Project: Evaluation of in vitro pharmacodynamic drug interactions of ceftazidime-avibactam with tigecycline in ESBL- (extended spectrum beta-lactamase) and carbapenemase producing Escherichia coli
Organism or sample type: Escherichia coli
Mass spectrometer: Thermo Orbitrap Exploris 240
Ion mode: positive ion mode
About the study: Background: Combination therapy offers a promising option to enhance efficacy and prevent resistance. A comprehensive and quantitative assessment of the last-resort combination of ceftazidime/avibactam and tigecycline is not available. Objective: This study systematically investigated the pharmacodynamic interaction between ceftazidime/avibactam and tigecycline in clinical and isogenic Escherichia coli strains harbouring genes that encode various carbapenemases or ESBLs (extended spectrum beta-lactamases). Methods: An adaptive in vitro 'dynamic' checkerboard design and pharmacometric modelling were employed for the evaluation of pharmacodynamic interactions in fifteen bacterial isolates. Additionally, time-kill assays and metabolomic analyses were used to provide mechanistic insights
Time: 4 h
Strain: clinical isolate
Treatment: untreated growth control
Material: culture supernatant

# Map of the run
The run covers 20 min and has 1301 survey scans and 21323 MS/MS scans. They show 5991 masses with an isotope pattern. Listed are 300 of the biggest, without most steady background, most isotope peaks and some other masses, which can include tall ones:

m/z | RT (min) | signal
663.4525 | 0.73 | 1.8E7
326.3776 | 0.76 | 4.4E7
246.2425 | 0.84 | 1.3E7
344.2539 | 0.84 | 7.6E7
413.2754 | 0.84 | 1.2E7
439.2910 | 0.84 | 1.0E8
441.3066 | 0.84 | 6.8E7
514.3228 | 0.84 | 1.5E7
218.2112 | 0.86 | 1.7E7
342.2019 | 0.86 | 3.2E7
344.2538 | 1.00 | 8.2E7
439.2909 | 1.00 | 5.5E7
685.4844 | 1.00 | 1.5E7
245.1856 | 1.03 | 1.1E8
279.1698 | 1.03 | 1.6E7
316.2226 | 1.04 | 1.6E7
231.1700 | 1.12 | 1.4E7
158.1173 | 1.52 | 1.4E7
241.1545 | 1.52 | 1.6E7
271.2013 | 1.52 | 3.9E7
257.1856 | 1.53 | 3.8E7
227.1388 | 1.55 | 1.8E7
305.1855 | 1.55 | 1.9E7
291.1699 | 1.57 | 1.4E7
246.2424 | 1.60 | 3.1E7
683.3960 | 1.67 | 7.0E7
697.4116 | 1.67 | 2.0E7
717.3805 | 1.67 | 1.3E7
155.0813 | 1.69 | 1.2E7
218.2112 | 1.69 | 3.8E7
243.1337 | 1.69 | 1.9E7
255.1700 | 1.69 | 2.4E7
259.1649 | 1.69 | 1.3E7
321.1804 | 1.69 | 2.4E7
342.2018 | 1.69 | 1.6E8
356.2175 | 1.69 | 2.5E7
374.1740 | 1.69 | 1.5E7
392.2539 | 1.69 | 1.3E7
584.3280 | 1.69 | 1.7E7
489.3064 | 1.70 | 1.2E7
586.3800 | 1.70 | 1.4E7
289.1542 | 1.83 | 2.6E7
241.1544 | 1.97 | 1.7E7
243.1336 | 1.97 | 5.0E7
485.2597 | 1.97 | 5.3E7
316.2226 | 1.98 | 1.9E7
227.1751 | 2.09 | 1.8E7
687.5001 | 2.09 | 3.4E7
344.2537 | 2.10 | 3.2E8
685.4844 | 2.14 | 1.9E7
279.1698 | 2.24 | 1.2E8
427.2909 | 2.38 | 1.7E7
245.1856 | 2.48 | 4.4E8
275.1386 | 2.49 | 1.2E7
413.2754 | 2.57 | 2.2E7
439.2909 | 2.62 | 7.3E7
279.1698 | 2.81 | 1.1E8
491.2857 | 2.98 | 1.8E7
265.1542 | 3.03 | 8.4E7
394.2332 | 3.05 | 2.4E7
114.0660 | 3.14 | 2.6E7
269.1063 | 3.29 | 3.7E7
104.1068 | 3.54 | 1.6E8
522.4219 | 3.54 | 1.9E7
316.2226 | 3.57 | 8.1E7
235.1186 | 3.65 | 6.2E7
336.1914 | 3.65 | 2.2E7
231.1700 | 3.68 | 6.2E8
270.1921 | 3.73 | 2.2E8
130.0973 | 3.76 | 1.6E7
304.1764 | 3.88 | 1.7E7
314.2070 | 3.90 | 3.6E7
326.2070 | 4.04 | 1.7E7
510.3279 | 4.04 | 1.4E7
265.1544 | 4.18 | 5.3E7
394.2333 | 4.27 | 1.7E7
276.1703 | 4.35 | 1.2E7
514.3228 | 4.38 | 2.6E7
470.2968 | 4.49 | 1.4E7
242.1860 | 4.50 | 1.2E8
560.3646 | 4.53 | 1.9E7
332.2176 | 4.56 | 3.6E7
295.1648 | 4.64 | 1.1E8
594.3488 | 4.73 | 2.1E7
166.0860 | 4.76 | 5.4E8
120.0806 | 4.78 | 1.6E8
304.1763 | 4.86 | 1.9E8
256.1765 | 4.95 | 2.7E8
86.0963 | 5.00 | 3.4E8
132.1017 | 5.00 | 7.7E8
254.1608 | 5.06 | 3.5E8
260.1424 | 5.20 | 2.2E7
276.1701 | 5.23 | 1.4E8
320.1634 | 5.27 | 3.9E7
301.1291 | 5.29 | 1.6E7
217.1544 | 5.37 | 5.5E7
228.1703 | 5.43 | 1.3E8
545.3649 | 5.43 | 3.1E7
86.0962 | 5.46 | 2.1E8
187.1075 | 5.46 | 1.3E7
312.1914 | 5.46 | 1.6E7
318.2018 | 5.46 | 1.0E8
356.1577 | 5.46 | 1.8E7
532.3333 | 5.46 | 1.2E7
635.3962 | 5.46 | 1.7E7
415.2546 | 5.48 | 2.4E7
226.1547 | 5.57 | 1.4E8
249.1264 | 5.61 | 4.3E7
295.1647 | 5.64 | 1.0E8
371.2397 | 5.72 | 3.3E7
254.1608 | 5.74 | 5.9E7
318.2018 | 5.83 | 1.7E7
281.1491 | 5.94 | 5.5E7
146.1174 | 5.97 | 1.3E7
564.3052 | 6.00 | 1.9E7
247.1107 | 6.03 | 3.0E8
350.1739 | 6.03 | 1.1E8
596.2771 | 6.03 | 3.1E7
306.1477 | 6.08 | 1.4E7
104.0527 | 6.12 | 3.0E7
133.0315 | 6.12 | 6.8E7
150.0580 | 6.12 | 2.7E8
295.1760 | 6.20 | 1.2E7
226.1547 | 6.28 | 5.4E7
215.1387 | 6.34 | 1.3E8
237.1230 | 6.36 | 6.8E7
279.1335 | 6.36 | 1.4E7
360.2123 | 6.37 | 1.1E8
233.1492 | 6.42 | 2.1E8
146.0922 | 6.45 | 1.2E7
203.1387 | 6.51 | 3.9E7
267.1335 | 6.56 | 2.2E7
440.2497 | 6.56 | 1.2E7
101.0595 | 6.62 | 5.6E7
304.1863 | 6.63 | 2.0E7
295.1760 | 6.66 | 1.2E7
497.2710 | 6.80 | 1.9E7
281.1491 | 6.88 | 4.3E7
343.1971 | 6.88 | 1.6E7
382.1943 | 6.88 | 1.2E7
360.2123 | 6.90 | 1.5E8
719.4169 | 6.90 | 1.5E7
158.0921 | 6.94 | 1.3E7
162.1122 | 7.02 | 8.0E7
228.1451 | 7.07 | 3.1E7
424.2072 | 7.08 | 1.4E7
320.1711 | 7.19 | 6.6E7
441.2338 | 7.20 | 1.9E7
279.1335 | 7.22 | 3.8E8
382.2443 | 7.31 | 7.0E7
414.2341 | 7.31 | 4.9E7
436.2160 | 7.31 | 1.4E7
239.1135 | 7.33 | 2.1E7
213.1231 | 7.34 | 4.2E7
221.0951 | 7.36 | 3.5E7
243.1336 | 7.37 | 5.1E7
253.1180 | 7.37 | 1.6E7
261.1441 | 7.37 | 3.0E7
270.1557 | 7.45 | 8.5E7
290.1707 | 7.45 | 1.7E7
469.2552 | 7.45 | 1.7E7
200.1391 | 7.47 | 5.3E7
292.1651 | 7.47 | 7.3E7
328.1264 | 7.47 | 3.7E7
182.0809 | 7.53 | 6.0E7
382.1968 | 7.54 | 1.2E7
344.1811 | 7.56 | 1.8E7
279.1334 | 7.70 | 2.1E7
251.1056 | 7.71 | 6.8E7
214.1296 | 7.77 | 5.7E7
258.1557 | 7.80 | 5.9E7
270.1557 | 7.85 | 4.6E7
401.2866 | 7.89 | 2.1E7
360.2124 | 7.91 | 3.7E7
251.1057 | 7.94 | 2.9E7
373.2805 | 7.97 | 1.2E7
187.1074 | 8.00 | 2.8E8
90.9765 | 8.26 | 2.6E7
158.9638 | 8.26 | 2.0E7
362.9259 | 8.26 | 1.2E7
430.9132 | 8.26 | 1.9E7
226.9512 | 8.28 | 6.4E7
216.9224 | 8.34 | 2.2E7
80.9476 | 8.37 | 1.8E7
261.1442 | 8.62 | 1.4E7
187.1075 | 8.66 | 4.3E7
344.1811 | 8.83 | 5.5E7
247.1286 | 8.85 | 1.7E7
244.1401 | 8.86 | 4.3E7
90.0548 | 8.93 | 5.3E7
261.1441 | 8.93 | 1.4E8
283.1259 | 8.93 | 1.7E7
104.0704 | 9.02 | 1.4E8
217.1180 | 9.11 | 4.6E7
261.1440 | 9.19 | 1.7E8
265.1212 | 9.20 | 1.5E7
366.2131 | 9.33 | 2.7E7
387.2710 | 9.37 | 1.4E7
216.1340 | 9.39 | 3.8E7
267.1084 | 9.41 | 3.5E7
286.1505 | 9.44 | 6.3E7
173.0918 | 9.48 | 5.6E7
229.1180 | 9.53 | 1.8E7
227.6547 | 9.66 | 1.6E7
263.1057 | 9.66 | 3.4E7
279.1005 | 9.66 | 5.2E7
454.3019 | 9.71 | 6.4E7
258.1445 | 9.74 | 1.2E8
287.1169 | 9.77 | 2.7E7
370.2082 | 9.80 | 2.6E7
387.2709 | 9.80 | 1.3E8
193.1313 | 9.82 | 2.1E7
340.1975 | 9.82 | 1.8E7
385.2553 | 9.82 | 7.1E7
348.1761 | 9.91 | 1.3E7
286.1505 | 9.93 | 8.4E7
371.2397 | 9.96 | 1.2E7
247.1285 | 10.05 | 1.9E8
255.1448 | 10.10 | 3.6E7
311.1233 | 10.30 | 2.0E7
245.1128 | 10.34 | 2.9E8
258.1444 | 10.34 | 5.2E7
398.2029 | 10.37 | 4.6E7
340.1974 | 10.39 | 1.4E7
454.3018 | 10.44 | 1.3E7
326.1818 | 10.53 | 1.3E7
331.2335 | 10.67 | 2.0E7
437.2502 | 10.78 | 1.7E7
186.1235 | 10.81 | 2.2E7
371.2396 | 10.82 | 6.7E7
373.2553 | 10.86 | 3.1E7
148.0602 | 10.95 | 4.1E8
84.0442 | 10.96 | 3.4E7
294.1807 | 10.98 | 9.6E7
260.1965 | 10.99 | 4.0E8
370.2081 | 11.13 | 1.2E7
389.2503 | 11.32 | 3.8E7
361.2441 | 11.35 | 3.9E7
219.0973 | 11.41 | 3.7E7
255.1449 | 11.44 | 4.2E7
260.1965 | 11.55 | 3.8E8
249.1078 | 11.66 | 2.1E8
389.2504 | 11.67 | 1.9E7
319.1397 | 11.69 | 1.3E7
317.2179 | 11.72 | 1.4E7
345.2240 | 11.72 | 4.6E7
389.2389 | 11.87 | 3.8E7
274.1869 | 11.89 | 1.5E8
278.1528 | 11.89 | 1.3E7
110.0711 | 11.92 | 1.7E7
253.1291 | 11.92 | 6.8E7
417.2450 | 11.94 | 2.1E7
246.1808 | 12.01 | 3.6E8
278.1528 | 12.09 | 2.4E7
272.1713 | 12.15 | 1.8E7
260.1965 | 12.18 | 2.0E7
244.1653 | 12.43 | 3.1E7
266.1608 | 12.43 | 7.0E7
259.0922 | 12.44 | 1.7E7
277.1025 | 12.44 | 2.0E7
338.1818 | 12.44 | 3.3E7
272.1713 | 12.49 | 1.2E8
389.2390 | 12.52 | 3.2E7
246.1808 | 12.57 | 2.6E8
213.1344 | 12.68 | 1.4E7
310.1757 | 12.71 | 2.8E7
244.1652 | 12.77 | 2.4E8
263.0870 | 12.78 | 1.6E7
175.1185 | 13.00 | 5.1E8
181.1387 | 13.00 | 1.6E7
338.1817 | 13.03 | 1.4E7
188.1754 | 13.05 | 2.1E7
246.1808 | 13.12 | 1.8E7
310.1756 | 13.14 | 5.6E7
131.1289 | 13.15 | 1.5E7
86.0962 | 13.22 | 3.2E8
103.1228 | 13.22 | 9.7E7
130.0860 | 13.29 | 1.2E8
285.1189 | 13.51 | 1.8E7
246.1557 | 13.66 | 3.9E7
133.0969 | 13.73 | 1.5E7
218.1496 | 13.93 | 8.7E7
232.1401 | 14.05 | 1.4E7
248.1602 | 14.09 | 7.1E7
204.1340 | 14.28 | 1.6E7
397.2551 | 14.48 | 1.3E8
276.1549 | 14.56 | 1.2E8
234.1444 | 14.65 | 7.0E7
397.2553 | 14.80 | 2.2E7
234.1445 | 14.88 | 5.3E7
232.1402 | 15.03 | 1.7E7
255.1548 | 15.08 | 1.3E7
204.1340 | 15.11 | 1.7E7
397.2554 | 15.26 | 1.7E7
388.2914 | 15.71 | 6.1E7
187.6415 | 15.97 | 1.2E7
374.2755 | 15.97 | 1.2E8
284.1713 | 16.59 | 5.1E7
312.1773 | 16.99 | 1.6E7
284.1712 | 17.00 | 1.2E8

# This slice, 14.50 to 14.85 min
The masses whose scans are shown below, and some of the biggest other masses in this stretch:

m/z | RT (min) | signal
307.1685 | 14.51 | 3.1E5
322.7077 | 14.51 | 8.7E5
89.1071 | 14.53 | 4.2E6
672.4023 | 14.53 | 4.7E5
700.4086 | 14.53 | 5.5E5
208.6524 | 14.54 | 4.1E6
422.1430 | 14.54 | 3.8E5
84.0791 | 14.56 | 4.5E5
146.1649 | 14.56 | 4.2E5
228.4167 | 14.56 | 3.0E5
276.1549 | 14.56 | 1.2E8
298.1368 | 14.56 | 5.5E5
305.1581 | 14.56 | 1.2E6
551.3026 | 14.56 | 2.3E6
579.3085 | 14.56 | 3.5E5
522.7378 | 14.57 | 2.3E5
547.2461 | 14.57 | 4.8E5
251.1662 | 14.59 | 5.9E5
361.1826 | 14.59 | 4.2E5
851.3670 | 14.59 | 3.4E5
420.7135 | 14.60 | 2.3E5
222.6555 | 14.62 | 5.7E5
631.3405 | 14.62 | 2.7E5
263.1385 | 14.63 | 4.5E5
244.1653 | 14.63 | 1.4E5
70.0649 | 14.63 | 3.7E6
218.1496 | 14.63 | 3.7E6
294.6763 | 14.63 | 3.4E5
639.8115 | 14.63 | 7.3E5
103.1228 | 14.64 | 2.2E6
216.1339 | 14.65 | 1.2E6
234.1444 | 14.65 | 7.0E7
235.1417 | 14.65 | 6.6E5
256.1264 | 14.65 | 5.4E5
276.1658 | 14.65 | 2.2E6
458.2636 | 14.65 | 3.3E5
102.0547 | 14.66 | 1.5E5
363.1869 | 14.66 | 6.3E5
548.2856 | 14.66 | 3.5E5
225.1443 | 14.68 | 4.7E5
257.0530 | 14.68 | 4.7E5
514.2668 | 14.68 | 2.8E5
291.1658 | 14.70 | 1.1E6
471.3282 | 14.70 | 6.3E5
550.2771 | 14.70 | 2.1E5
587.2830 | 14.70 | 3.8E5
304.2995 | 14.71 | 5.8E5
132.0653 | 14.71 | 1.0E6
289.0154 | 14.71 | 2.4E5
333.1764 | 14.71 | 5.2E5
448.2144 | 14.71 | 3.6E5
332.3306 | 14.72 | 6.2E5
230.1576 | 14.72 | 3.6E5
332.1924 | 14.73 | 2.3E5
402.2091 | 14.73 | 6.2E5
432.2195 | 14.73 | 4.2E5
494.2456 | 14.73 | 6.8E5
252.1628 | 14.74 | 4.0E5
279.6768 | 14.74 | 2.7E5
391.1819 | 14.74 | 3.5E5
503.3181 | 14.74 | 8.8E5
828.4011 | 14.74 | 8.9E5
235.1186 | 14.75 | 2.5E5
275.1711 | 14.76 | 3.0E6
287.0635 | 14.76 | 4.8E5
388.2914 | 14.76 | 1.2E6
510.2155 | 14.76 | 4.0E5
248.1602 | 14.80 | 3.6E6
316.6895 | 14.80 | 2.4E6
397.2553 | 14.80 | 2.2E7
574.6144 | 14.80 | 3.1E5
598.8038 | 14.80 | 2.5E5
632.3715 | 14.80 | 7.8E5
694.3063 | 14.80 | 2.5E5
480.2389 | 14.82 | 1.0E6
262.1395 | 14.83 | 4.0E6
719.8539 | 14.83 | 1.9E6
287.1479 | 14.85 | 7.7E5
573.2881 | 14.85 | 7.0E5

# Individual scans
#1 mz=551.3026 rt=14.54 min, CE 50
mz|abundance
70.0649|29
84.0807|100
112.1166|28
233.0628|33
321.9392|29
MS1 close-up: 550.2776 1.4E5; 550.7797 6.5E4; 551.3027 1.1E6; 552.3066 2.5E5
Likely formula C11H21N3O5 ([2M+H]+, ion C22H43N6O10+). Class: Carboxylic acids and derivatives. Another ion of the same compound would help confirm this.
Fragment ions:
- m/z 70.0649 C4H8N+
- m/z 84.0807 C5H10N+

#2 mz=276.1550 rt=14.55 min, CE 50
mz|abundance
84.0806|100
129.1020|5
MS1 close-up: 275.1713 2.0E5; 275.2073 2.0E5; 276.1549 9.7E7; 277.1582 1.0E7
Appears at about the same time as scan 1, and together they fit one molecule, C11H21N3O5, as [2M+H]+ there and [M+H]+ here. Tentatively lysylglutamic acid, NCCCCC(N)C(=O)NC(CCC(=O)O)C(=O)O or a related isomer (C11H21N3O5, [M+H]+). Class: Carboxylic acids and derivatives.
Fragment ions:
- m/z 84.0806 C5H10N+
- m/z 129.1020 C6H13N2O+

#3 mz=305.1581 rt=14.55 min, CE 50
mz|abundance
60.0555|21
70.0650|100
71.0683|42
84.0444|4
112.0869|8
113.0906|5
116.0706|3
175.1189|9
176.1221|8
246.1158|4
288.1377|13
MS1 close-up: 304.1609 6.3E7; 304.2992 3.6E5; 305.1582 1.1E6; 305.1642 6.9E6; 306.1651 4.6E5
Low-mass fragments fit 112.0869 C5H10N3+, 70.0650 C4H8N+. The spectrum may be mixed.

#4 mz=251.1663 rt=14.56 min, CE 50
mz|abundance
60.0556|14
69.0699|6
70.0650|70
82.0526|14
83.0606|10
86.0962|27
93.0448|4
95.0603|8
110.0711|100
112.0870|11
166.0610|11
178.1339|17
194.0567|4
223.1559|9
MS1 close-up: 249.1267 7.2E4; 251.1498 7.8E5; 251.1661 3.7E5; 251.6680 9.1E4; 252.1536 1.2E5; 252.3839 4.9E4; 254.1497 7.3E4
Not annotated. The spectrum may be mixed.

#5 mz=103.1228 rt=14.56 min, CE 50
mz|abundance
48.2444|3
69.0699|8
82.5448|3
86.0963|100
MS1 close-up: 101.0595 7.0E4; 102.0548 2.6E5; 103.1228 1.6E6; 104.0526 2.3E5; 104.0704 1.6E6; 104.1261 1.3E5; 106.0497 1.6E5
[M+H]+ of C5H14N2: Cadaverine, NCCCCCN. Class: Organonitrogen compounds.
Fragment ions:
- m/z 86.0963 C5H12N+ loss of NH3
Structure candidates for C5H14N2 [M+H]+, most likely first:
- Cadaverine, NCCCCCN 0.91
- something else 0.09

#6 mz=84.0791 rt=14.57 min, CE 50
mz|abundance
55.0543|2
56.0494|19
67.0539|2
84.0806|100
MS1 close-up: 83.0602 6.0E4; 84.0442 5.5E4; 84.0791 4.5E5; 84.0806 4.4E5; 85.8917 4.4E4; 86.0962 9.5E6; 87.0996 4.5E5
Likely formula C5H9N ([M+H]+, ion C5H10N+). The spectrum may be mixed.
Fragment ions:
- m/z 55.0543 C4H7+ loss of CH3N
- m/z 56.0494 C3H6N+ loss of C2H4
- m/z 67.0539 C5H7+ loss of NH3
- m/z 84.0806 C5H10N+ (precursor)
Structure candidates for C5H9N [M+H]+, most likely first:
- Pentanenitrile, CCCCC#N 0.11
- 2-ethyl-3-methyl-2H-azirine, CCC1N=C1C 0.05
- 2-Methylbutyronitrile, CCC(C)C#N 0.05
- something else 0.79

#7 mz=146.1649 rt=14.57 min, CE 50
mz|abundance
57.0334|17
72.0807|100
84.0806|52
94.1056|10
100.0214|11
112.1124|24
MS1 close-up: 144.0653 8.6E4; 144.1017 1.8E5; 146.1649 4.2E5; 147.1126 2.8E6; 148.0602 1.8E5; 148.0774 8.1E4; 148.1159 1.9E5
[M+H]+ of C7H19N3: spermidine, NCCCCNCCCN.

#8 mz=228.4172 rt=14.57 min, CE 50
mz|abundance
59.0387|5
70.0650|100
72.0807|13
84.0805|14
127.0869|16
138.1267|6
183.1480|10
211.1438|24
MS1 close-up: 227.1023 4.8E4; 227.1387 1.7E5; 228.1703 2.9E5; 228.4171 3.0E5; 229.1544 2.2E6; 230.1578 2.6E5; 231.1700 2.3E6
Not annotated.

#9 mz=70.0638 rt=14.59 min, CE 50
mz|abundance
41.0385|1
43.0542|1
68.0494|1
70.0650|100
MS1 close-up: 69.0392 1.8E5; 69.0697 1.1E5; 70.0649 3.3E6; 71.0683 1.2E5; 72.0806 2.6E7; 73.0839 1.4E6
Ion formula probably C4H8N+.
Fragment ions:
- m/z 41.0385 C3H5+ loss of CH3N
- m/z 43.0542 C3H7+ loss of HCN
- m/z 70.0650 C4H8N+ (precursor)

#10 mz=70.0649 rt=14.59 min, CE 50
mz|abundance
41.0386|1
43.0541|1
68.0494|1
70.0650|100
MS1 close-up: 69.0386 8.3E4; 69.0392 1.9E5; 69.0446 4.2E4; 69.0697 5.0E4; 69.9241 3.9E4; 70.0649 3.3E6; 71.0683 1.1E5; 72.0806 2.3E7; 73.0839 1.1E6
Ion formula C4H8N+; adduct and structure open.
Fragment ions:
- m/z 41.0386 C3H5+ loss of CH3N
- m/z 43.0541 C3H7+ loss of HCN
- m/z 70.0650 C4H8N+ (precursor)

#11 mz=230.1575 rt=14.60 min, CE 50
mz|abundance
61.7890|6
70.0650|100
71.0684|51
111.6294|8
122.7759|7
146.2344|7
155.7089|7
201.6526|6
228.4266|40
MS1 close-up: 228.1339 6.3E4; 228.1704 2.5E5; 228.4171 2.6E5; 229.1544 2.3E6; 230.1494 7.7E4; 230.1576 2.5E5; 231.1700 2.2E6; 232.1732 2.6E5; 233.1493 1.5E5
Ion formula C11H21N2O3+; adduct and structure open. What was isolated is the M+1 isotope of that ion.

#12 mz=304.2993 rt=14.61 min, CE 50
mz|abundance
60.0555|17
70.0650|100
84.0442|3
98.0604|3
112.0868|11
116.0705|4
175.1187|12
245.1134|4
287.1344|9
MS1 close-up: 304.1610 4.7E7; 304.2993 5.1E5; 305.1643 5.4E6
Tentatively Benzododecinium, CCCCCCCCCCCC[N+](C)(C)Cc1ccccc1 or a related isomer (C21H38N, [M]+). The spectrum may be mixed.
Fragment ions:
- m/z 70.0650 C4H8N+

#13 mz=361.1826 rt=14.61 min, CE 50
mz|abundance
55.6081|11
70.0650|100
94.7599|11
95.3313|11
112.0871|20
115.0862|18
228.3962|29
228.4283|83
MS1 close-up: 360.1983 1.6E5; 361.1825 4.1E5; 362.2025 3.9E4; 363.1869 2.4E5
Ion formula C13H25N6O6+; adduct and structure open. A better scan would help confirm this. Some main peaks are unassigned, so the spectrum may be mixed.

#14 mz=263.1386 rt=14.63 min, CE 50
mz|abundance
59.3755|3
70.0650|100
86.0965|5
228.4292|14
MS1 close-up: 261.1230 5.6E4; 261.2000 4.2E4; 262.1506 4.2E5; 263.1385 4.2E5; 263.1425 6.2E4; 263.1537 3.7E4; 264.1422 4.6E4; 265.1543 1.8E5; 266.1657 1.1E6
Likely formula C14H18N2O3 ([M+H]+, ion C14H19N2O3+).
Fragment ions:
- m/z 70.0650 C4H8N+
- m/z 86.0965 C5H12N+
Structure candidates for C14H18N2O3 [M+H]+, most likely first:
- Prolylyphenylalanine, O=C(O)C(Cc1ccccc1)NC(=O)C1CCCN1 0.30
- something else 0.70

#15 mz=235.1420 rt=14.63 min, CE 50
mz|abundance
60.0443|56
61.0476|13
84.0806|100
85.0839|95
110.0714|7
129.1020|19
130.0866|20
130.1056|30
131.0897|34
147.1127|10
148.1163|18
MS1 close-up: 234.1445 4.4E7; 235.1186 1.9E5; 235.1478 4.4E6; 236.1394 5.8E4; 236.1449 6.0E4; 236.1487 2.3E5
Low-mass fragments fit 147.1127 C6H15N2O2+, 130.0866 C6H12NO2+, 129.1020 C6H13N2O+, 84.0806 C5H10N+, 60.0443 C2H6NO+. The spectrum may be mixed.

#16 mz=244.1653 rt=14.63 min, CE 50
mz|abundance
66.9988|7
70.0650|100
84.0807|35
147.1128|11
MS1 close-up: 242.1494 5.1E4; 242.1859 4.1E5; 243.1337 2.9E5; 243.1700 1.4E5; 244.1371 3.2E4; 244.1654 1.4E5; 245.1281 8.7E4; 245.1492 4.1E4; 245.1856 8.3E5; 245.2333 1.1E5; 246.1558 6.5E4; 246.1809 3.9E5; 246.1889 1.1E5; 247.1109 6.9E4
Ion formula probably C11H22N3O3+. Class: Carboxylic acids and derivatives.
Fragment ions:
- m/z 70.0650 C4H8N+
- m/z 84.0807 C5H10N+
- m/z 147.1128 C6H15N2O2+ loss of C5H7NO

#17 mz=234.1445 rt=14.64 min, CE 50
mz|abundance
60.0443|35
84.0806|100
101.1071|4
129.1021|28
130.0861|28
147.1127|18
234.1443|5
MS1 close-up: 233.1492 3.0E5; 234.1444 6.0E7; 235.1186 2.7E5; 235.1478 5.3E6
Likely Seryl-lysine, NCCCCC(NC(=O)C(N)CO)C(=O)O or a close isomer (C9H19N3O4, [M+H]+). Class: Carboxylic acids and derivatives.
Fragment ions:
- m/z 60.0443 C2H6NO+
- m/z 84.0806 C5H10N+
- m/z 129.1021 C6H13N2O+
- m/z 130.0861 C6H12NO2+
- m/z 147.1127 C6H15N2O2+ loss of C3H5NO2
- m/z 234.1443 C9H20N3O4+ (precursor)

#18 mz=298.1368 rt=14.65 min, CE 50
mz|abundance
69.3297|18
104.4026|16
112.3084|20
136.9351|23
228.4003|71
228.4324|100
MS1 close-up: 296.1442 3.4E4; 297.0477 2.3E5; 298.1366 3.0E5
Comes out with scan 2, and together they fit one molecule, C11H21N3O5, as [M+H]+ there and [M+Na]+ here. That would make the ion C11H21N3NaO5+.

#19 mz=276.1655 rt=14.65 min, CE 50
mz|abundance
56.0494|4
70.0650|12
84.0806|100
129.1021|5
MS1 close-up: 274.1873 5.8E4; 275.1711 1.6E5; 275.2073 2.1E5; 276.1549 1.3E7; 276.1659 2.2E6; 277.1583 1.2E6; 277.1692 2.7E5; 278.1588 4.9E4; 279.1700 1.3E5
Ranked ion formulas (unconfirmed): C10H22N5O4+ 0.15. Low-mass fragments fit 129.1021 C6H13N2O+, 70.0650 C4H8N+. The spectrum may be mixed.

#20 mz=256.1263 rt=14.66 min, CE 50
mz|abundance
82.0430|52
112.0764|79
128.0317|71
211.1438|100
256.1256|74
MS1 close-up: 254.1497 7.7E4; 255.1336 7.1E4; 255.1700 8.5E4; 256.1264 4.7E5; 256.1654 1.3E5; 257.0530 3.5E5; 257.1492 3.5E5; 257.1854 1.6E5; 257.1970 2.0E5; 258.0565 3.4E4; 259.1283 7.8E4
Appears at about the same time as scan 17, and together they fit one molecule, C9H19N3O4, as [M+H]+ there and [M+Na]+ here. The ion is then C9H19N3NaO4+.

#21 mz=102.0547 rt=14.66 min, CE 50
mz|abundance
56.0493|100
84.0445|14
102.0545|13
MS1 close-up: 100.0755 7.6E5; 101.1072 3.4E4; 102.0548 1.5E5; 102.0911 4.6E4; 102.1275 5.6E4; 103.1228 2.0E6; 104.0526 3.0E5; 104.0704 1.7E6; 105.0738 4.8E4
Ion formula C4H8NO2+; adduct and structure open. Possibly formed in the source.
Fragment ions:
- m/z 56.0493 C3H6N+ loss of CH2O2
- m/z 84.0445 C4H6NO+ loss of H2O
- m/z 102.0545 C4H8NO2+ (precursor)

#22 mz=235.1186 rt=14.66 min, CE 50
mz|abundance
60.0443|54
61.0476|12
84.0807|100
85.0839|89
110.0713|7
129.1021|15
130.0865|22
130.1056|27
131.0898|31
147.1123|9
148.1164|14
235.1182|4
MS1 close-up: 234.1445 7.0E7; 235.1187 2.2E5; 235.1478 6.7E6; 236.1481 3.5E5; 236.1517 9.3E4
Ion formula probably C11H15N4O2+. A better scan would help confirm this. The spectrum may be mixed.

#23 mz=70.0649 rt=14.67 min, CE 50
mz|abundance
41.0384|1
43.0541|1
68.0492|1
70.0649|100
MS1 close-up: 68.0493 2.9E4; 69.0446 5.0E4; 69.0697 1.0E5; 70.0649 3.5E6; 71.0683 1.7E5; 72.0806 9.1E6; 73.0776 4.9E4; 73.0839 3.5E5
Ion formula C4H8N+; adduct and structure open.
Fragment ions:
- m/z 41.0384 C3H5+ loss of CH3N
- m/z 43.0541 C3H7+ loss of HCN
- m/z 70.0649 C4H8N+ (precursor)

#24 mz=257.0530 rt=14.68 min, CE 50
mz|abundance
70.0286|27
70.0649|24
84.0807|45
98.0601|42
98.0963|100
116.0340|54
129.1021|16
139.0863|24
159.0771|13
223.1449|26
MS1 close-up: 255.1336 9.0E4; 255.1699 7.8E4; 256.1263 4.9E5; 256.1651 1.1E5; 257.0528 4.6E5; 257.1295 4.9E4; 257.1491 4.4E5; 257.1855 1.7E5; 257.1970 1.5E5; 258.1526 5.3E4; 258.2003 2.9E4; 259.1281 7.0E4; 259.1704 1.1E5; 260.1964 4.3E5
Ranked ion formulas (unconfirmed): C6H14N2O7P+ 0.17. Neutral losses: C2H8NO4P to 116.0340. Low-mass fragments fit 116.0340 C4H6NO3+, 98.0601 C5H8NO+, 70.0649 C4H8N+, 70.0286 C3H4NO+. The spectrum may be mixed.

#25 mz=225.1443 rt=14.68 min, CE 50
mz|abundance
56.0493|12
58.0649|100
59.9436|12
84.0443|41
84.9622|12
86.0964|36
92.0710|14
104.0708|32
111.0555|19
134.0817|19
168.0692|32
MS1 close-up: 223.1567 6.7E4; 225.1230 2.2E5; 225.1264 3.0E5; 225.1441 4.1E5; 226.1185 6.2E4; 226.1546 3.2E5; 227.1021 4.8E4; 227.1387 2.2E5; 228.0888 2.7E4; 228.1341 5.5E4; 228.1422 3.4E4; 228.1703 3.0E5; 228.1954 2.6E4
Ranked ion formulas (unconfirmed): C8H21N2O5+ 0.75. Assuming C8H21N2O5+: fragments: 134.0817 C5H12NO3+, 111.0555 C5H7N2O+, 104.0708 C4H10NO2+, 92.0710 C3H10NO2+, 86.0964 C5H12N+, 84.0443 C4H6NO+, 58.0649 C3H8N+, 56.0493 C3H6N+. The spectrum may be mixed.

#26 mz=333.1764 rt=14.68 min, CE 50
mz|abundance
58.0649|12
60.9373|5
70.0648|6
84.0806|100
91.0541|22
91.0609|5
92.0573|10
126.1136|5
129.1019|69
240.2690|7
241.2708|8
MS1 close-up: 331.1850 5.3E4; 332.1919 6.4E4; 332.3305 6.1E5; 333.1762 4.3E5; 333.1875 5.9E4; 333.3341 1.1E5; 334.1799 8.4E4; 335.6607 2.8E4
Likely formula C13H24N4O6 ([M+H]+, ion C13H25N4O6+).
Fragment ions:
- m/z 58.0649 C3H8N+
- m/z 70.0648 C4H8N+
- m/z 84.0806 C5H10N+
- m/z 91.0541 C7H7+
- m/z 129.1019 C6H13N2O+

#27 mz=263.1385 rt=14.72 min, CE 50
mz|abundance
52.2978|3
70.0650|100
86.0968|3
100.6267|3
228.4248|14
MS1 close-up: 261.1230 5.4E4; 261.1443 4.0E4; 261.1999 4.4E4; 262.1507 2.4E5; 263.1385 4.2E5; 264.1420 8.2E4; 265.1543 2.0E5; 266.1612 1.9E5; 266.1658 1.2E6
Ion formula probably C14H19N2O3+.
Fragment ions:
- m/z 70.0650 C4H8N+
Structure candidates for C14H18N2O3 [M+H]+, most likely first:
- Prolylyphenylalanine, O=C(O)C(Cc1ccccc1)NC(=O)C1CCCN1 0.29
- something else 0.71

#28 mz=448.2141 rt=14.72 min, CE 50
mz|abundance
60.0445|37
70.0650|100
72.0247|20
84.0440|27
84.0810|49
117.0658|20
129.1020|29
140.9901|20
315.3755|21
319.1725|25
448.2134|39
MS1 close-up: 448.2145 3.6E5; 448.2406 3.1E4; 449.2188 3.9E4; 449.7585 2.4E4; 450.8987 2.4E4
Ranked ion formulas (unconfirmed): C16H30N7O8+ 0.18. Neutral losses: C5H7NO3 to 319.1725. Low-mass fragments fit 129.1020 C6H13N2O+, 117.0658 C4H9N2O2+, 84.0810 C5H10N+, 84.0440 C4H6NO+, 70.0650 C4H8N+, 60.0445 C2H6NO+.

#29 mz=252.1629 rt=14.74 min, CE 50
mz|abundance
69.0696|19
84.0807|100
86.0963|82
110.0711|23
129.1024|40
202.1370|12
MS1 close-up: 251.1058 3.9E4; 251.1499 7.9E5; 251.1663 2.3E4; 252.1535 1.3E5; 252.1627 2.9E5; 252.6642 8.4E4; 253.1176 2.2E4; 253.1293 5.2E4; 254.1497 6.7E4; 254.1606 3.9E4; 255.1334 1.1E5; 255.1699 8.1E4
Low-mass fragments fit 86.0963 C5H12N+.

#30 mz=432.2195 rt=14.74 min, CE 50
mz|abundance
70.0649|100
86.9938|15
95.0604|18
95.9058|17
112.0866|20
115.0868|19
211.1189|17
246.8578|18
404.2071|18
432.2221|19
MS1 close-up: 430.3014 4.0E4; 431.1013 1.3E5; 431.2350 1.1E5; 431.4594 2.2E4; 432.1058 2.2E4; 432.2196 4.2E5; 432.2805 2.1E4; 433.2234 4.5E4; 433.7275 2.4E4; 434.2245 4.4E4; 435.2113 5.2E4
Ion formula probably C16H30N7O7+.
Fragment ions:
- m/z 70.0649 C4H8N+
- m/z 95.0604 C5H7N2+
- m/z 112.0866 C5H10N3+
- m/z 115.0868 C5H11N2O+
- m/z 211.1189 C9H15N4O2+
- m/z 432.2221 C16H30N7O7+ (precursor)

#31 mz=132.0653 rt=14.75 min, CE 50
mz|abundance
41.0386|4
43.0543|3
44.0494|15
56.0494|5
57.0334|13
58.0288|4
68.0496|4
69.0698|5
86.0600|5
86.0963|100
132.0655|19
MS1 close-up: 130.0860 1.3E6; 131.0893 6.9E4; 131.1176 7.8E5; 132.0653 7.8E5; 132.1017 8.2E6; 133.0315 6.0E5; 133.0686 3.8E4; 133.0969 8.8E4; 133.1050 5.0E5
Ion formula C5H10NO3+; adduct and structure open. Some main peaks are unassigned, so the spectrum may be mixed. The spectrum may be mixed.

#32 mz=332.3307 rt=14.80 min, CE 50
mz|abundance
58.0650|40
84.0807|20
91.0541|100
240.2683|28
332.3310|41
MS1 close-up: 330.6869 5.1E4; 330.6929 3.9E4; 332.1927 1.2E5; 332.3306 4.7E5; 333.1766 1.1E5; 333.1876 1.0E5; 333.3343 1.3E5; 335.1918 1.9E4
[M]+ of C23H42N: Benzyl-dimethyl-tetradecylammonium, CCCCCCCCCCCCCC[N+](C)(C)Cc1ccccc1, or an isomer much like it. Class: Benzene and substituted derivatives.
Fragment ions:
- m/z 58.0650 C3H8N+
- m/z 84.0807 C5H10N+
- m/z 91.0541 C7H7+
- m/z 240.2683 C16H34N+ loss of C7H8
- m/z 332.3310 C23H42N+ (precursor)

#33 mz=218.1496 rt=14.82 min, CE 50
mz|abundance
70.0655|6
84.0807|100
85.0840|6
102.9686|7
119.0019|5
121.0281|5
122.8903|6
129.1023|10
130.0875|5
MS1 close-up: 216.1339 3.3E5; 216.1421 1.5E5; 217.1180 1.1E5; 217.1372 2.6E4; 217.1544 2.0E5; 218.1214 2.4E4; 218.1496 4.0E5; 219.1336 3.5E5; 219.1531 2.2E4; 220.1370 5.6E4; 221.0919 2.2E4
Ion formula C9H20N3O3+; adduct and structure open. Class: Carboxylic acids and derivatives.
Fragment ions:
- m/z 70.0655 C4H8N+
- m/z 84.0807 C5H10N+
- m/z 129.1023 C6H13N2O+ loss of C3H7NO2

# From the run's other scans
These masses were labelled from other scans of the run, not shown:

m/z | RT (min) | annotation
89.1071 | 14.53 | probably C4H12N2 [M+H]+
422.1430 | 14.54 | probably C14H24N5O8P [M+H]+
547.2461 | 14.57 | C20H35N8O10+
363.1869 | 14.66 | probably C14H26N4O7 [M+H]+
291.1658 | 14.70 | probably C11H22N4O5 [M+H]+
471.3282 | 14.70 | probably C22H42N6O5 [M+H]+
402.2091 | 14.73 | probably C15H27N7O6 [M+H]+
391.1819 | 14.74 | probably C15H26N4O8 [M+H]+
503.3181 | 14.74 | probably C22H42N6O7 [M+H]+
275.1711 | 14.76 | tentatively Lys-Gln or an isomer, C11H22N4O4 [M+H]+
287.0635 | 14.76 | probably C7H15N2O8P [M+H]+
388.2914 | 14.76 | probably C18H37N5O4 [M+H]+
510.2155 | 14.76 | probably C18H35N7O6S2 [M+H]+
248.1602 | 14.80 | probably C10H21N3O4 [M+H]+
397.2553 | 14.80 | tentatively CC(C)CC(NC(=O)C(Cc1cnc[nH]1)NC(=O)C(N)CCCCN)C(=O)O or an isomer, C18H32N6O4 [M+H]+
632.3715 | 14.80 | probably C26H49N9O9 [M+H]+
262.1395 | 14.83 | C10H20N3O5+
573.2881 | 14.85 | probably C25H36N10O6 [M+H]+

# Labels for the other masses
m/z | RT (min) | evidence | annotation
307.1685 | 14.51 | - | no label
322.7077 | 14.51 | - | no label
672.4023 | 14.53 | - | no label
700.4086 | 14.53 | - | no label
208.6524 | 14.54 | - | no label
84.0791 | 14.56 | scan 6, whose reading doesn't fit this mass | no label
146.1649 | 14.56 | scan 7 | likely spermidine, C7H19N3 [M+H]+
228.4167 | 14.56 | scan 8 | no label
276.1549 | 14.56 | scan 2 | tentatively lysylglutamic acid or an isomer, C11H21N3O5 [M+H]+
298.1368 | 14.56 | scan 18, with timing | probably [M+Na]+ of the molecule that gives 276.1549 (tentatively lysylglutamic acid or an isomer)
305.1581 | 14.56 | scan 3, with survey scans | probably an isotope peak of 304.1609
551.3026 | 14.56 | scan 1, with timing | probably [2M+H]+ of the molecule that gives 276.1549 (tentatively lysylglutamic acid or an isomer)
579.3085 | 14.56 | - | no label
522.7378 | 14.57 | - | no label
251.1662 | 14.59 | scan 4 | no label
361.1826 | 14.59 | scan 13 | probably C13H25N6O6+ (the spectrum may be mixed)
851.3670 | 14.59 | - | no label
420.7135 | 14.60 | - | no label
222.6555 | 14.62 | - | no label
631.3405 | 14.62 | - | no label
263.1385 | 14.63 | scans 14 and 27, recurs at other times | probably C14H18N2O3 [M+H]+ (perhaps background, or a peak's tail)
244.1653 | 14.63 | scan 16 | tentatively C11H22N3O3+
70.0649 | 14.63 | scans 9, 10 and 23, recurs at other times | tentatively C4H8N+ (perhaps background, or a peak's tail)
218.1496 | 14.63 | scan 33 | C9H20N3O3+
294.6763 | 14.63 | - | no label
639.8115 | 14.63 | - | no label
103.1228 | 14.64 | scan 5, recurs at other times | Cadaverine, C5H14N2 [M+H]+ (perhaps background, or a peak's tail)
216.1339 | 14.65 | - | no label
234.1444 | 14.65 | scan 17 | likely Seryl-lysine or an isomer, C9H19N3O4 [M+H]+
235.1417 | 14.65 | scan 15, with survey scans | probably an isotope peak of 234.1444
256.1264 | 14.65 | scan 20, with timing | probably [M+Na]+ of the molecule that gives 234.1444 (likely Seryl-lysine or an isomer)
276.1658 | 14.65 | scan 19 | no label
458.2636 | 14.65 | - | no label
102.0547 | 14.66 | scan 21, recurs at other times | C4H8NO2+ (perhaps background, or a peak's tail)
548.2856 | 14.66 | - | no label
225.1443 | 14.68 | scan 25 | no label
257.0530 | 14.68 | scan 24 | no label
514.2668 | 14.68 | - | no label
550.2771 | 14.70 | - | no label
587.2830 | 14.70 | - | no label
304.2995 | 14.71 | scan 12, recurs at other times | tentatively Benzododecinium or an isomer, C21H38N [M]+ (the spectrum may be mixed), usually a lab contaminant (perhaps background, or a peak's tail)
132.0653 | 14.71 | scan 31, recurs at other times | probably C5H10NO3+ (the spectrum may be mixed) (perhaps background, or a peak's tail)
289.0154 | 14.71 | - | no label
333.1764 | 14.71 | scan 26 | probably C13H24N4O6 [M+H]+
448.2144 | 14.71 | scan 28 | no label
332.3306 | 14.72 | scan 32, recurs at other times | Benzyl-dimethyl-tetradecylammonium or an isomer, C23H42N [M]+, usually a lab contaminant (perhaps background, or a peak's tail)
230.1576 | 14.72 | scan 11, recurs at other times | perhaps an isotope peak of C11H21N2O3+ (perhaps background, or a peak's tail)
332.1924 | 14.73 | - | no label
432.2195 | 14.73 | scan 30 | tentatively C16H30N7O7+
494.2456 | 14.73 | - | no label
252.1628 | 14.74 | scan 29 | no label
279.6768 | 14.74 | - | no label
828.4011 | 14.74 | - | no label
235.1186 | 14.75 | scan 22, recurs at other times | tentatively C11H15N4O2+ (the spectrum may be mixed) (perhaps background, or a peak's tail)
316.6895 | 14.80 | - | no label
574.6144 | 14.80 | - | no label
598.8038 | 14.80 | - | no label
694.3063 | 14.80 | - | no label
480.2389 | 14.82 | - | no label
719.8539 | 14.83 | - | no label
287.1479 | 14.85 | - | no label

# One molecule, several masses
- At 14.56 min, 3 masses probably come from one molecule, tentatively lysylglutamic acid or an isomer (C11H21N3O5): 276.1549 [M+H]+, 298.1368 [M+Na]+ and 551.3026 [2M+H]+.
- At 14.65 min, 2 masses probably come from one molecule, likely Seryl-lysine or an isomer (C9H19N3O4): 234.1444 [M+H]+ and 256.1264 [M+Na]+.